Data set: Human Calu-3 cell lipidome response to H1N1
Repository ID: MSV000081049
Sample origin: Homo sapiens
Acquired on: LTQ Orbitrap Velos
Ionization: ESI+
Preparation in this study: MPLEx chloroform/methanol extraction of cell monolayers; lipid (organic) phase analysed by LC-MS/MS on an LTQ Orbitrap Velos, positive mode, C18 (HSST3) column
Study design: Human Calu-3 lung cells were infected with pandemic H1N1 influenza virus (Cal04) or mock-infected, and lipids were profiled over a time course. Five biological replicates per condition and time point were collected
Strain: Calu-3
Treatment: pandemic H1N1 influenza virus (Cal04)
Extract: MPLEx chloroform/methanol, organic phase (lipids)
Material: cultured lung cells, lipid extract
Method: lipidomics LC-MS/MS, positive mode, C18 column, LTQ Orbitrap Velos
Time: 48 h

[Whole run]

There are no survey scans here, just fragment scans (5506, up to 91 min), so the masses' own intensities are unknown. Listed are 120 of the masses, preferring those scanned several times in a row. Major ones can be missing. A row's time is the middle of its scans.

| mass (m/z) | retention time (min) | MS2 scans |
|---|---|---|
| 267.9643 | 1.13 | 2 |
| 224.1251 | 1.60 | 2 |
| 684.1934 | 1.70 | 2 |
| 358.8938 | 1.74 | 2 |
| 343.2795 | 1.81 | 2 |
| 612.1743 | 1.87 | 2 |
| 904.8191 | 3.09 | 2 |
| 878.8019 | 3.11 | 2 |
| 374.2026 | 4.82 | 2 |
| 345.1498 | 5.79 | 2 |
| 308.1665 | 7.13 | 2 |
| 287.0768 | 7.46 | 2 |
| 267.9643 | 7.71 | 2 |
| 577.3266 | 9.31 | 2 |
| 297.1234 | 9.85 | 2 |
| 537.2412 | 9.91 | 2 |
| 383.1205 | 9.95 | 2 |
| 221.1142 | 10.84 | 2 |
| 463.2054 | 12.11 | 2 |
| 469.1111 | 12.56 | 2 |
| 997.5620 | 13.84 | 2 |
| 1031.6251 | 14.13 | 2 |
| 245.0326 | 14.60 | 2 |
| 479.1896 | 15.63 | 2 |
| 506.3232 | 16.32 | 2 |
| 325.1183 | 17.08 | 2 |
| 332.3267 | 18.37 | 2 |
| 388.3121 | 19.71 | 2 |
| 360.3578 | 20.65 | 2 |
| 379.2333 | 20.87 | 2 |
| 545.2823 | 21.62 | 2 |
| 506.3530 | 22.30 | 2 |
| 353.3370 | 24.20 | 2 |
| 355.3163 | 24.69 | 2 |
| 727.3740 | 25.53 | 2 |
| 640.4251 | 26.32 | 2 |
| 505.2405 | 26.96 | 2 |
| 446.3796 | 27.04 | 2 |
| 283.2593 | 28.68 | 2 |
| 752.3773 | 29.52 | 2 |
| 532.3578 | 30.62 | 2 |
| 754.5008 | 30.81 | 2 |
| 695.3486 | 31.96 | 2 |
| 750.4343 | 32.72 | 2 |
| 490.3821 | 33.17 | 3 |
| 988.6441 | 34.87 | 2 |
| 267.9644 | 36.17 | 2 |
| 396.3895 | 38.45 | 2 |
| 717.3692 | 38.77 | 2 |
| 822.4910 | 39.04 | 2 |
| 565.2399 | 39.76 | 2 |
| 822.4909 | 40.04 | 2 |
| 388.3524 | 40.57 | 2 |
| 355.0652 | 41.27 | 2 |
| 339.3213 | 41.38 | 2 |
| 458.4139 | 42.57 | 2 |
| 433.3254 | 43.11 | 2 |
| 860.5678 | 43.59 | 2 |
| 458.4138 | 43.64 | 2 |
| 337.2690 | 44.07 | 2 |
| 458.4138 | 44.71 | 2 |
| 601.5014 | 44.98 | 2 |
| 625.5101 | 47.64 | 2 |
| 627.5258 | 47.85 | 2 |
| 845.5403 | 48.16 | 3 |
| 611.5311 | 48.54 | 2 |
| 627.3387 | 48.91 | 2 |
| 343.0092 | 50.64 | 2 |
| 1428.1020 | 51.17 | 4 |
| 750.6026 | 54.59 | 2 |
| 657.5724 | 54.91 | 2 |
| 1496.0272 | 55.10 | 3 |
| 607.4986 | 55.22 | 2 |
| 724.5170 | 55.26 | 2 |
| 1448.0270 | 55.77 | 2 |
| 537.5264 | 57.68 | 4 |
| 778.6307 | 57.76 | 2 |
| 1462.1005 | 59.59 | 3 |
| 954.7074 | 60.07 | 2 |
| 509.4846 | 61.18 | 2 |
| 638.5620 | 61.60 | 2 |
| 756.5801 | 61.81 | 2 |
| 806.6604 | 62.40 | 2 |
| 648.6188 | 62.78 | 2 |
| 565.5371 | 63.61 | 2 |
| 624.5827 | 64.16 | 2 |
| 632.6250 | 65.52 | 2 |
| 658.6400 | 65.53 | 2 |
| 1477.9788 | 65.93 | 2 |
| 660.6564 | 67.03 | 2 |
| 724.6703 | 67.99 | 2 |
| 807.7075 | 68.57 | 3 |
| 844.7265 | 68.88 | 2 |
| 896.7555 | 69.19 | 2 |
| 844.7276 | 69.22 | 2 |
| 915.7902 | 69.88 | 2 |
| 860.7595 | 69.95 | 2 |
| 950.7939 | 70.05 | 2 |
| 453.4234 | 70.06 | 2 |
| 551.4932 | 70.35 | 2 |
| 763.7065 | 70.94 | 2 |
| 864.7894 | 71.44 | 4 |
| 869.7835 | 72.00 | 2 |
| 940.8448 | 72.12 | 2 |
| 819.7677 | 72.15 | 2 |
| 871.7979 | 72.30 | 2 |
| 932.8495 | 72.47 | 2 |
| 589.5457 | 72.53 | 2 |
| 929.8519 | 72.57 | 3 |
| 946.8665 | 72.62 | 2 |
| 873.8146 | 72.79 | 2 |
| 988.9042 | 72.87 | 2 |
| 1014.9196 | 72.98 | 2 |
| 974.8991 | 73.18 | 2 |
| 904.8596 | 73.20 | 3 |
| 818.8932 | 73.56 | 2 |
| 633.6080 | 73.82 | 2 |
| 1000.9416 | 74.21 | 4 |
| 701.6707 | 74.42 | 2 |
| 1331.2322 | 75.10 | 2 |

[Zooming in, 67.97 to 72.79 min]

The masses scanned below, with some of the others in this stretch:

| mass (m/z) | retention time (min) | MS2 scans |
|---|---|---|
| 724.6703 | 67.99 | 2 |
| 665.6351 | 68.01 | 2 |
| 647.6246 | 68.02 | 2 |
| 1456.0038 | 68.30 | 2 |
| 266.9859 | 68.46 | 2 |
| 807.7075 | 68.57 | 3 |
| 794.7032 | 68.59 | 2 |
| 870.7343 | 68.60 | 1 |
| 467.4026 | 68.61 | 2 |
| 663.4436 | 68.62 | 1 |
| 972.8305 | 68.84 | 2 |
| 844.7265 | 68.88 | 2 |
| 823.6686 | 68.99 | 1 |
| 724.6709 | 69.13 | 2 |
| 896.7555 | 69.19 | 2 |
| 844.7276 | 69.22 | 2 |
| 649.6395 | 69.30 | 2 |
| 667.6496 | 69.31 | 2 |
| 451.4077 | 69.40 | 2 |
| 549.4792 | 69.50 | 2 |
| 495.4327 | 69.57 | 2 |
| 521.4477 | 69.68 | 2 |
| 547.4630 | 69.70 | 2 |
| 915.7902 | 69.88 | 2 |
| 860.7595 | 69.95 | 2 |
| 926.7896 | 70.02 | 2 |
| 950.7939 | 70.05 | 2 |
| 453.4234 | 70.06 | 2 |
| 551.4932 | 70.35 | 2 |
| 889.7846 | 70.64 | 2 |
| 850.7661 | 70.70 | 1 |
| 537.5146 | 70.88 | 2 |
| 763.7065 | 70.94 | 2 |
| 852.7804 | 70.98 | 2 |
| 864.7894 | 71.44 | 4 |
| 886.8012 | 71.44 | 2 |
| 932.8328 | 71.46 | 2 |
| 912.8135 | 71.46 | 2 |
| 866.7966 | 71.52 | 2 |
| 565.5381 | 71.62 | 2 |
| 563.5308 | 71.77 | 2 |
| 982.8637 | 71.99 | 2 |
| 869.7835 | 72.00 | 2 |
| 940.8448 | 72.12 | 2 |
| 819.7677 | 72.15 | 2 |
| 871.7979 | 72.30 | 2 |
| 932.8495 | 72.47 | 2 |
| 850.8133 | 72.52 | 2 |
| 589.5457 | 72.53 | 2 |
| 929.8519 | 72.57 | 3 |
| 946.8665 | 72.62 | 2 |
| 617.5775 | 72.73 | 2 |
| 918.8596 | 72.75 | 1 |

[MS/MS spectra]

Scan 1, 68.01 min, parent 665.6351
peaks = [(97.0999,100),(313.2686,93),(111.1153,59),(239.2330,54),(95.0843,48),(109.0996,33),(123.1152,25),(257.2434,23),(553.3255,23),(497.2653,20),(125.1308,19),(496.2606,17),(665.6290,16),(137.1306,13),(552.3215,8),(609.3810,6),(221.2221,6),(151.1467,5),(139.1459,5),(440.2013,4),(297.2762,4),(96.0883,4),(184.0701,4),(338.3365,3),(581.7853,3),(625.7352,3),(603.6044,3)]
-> Reads as inorganic or metal-containing ion. This scan alone may not settle the call. Confidence 0.78.

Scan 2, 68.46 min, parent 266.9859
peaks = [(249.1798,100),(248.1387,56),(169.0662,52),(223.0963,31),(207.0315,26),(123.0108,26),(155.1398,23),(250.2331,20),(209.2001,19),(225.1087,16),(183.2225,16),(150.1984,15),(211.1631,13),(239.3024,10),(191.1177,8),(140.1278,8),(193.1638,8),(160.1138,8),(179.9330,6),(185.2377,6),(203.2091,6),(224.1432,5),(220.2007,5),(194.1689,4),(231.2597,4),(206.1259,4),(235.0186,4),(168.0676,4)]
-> Reads as inorganic or metal-containing ion. This scan alone may not settle the call. Confidence 0.78.

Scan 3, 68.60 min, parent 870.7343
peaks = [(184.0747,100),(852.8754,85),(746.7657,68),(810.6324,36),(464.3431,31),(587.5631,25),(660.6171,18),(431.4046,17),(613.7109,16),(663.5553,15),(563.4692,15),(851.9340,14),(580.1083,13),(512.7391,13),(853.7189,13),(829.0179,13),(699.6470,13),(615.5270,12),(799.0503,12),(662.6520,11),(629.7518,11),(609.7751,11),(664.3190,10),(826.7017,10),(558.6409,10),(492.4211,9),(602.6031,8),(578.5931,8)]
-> The ion is best explained as C51H101NO7P+.
Fragment ions: 826.7017: C49H97NO6P+ loss of C2H4O; 184.0747: C12H10NO+

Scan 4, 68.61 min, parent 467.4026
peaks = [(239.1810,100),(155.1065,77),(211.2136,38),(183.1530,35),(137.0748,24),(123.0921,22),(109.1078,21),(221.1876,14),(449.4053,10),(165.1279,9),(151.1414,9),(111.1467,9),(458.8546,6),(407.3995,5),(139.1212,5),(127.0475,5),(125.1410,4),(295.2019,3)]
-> Small ions: 165.1279 C11H17O+, 123.0921 C7H11N2+.

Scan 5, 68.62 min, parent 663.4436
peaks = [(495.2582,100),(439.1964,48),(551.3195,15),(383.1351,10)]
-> Candidate ion formulas, none certain: C38H63O9+ 0.15.

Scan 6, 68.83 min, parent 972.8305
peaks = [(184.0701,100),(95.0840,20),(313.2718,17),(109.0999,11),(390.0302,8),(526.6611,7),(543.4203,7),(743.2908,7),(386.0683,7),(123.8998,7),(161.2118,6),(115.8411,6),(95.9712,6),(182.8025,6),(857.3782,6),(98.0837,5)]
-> Ion formula probably C57H115NO8P+. This scan alone may not settle the call.

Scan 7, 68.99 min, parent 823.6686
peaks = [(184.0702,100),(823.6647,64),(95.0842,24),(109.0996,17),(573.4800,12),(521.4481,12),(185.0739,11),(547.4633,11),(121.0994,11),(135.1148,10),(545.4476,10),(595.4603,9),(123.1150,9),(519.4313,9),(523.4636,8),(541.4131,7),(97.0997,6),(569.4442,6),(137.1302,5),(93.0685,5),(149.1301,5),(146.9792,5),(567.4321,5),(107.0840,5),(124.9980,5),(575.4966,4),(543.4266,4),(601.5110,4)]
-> Ion formula probably C48H92N2O6P+. This spectrum alone may not be enough to confirm it.

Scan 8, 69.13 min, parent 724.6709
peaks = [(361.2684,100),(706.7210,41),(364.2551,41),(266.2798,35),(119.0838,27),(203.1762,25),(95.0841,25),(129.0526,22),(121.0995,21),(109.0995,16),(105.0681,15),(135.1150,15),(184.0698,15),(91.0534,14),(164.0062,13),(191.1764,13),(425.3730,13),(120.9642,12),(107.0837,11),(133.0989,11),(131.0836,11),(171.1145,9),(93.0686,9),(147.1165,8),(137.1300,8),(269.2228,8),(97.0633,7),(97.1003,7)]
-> Small ions: 147.1165 C11H15+, 97.1003 C7H13+, 91.0534 C7H7+.

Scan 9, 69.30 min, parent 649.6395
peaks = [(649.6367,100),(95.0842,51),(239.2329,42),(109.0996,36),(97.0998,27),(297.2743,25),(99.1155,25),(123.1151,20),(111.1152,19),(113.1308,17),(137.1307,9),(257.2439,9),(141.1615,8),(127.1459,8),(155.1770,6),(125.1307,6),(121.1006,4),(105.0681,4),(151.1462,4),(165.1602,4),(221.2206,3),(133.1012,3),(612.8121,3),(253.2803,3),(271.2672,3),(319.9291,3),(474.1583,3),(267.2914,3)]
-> Small ions: 133.1012 C10H13+, 121.1006 C9H13+.

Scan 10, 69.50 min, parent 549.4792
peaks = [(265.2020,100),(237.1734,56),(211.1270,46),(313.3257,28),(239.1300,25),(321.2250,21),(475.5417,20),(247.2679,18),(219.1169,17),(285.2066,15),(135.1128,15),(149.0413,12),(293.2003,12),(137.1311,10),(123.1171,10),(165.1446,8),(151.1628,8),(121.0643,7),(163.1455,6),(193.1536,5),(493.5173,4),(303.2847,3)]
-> Small ions: 135.1128 C5H15N2O2+, 123.1171 C9H15+.

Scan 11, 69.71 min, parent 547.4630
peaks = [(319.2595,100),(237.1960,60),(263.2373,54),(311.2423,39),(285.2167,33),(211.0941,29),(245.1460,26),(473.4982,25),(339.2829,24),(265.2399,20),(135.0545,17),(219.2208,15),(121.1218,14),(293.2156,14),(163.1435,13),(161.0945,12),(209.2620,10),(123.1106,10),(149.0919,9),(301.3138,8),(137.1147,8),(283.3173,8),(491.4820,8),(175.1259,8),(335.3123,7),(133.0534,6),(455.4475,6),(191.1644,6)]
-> Small ions: 163.1435 C7H19N2O2+, 149.0919 C5H13N2O3+.

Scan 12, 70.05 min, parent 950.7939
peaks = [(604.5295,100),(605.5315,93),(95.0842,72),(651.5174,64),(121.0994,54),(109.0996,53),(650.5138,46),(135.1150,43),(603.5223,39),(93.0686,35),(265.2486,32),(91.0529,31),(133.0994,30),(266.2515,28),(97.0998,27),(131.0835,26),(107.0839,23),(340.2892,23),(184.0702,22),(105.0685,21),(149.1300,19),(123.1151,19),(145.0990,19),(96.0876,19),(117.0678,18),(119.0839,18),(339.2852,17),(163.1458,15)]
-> Ion formula probably C57H109NO7P+. This scan alone may not settle the call.

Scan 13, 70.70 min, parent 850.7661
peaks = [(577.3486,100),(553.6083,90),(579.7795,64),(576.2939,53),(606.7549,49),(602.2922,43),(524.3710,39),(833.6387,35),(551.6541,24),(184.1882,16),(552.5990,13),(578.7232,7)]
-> Ion formula probably C53H102NO6+. What was isolated is the M+2 isotope of that ion.

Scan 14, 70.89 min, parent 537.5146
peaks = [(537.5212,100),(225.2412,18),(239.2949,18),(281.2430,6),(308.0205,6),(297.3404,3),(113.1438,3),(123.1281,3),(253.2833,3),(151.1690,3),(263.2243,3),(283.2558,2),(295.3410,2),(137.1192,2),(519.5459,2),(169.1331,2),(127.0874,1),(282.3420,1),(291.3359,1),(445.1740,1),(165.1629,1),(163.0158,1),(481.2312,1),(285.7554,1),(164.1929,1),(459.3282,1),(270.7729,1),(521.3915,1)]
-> Small ions: 165.1629 C12H21+, 127.0874 C6H11N2O+.

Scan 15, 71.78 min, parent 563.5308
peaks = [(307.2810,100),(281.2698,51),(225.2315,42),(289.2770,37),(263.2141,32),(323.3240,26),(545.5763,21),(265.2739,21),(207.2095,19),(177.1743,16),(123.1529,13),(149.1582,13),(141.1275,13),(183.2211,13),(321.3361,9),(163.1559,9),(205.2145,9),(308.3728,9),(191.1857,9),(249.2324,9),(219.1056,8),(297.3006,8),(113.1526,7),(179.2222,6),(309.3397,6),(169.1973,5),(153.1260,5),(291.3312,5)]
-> Small ions: 163.1559 C6H19N4O+, 141.1275 C9H17O+.

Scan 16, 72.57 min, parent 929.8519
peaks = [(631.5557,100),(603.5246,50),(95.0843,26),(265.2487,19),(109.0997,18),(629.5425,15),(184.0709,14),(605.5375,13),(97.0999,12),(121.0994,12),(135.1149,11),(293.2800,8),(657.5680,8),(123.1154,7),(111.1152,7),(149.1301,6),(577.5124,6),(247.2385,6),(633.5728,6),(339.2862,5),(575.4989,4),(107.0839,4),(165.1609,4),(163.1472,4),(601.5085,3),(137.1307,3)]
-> Ion formula probably C60H113O6+. Some main peaks are unassigned, so the spectrum may be mixed.

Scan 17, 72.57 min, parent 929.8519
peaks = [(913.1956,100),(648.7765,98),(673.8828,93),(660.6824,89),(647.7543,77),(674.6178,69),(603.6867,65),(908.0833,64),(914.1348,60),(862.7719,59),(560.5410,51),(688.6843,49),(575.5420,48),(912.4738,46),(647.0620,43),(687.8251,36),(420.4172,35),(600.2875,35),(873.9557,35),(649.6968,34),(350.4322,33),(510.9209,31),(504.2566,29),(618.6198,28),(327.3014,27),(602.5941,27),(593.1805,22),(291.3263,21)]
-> Ion formula probably C60H113O6+.

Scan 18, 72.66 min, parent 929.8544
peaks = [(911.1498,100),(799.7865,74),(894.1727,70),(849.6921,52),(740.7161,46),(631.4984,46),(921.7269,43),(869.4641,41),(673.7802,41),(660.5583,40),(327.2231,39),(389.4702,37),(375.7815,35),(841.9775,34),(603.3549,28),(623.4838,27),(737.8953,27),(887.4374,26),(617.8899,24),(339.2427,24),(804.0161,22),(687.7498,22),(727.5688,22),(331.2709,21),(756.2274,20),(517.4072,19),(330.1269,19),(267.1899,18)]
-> Ion formula probably C60H113O6+.

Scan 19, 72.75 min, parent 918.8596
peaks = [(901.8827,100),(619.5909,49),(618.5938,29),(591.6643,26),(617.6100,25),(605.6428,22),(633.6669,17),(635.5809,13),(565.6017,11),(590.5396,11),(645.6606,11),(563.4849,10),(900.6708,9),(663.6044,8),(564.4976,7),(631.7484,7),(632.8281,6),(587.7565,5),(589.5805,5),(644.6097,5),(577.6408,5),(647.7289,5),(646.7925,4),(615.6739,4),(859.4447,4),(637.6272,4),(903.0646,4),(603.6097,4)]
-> Ion formula probably C59H113O6+. What was isolated is the M+1 isotope of that ion.

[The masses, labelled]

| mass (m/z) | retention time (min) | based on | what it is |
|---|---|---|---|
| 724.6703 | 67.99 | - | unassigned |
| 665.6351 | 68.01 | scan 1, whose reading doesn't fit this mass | unassigned |
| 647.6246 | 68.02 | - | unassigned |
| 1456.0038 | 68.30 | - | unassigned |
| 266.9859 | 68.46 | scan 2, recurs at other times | probably an inorganic or metal-containing ion (perhaps background, or a peak's tail) |
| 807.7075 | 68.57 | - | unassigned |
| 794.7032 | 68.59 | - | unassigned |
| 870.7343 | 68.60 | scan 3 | C51H101NO7P+ |
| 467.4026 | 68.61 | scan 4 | unassigned |
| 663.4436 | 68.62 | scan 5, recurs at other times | unassigned (perhaps background, or a peak's tail) |
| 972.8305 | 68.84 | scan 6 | tentatively C57H115NO8P+ |
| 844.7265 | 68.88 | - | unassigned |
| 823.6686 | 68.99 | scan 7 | tentatively C48H92N2O6P+ |
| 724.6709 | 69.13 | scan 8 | unassigned |
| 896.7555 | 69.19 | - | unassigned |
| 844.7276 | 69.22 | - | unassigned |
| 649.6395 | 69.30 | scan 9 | unassigned |
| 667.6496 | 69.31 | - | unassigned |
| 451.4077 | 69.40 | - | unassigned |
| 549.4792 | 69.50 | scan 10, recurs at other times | unassigned (perhaps background, or a peak's tail) |
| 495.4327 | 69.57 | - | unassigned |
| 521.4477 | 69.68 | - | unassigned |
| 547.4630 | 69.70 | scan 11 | unassigned |
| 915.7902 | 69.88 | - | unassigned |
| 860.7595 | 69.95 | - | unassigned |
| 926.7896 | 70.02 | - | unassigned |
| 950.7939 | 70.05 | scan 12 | tentatively C57H109NO7P+ |
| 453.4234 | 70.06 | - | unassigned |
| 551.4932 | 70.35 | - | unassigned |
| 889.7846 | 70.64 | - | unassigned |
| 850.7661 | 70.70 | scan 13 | perhaps an isotope peak of C53H102NO6+ |
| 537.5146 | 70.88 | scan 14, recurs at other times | unassigned (perhaps background, or a peak's tail) |
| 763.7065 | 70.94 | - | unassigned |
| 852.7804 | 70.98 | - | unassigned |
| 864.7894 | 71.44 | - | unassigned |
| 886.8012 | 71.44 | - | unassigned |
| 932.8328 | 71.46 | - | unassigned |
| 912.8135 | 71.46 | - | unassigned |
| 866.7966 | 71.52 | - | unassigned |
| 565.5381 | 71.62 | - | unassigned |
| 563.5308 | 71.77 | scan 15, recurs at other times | unassigned (perhaps background, or a peak's tail) |
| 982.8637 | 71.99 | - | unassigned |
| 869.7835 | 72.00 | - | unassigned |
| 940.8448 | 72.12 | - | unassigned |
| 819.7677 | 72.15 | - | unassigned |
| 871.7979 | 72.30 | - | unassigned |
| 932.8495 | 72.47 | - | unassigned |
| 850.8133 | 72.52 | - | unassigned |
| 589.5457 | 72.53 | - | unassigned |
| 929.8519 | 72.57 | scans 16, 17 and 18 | tentatively C60H113O6+ (the spectrum may be mixed) |
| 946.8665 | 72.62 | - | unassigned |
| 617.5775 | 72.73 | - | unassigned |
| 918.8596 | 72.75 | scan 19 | perhaps an isotope peak of C59H113O6+ |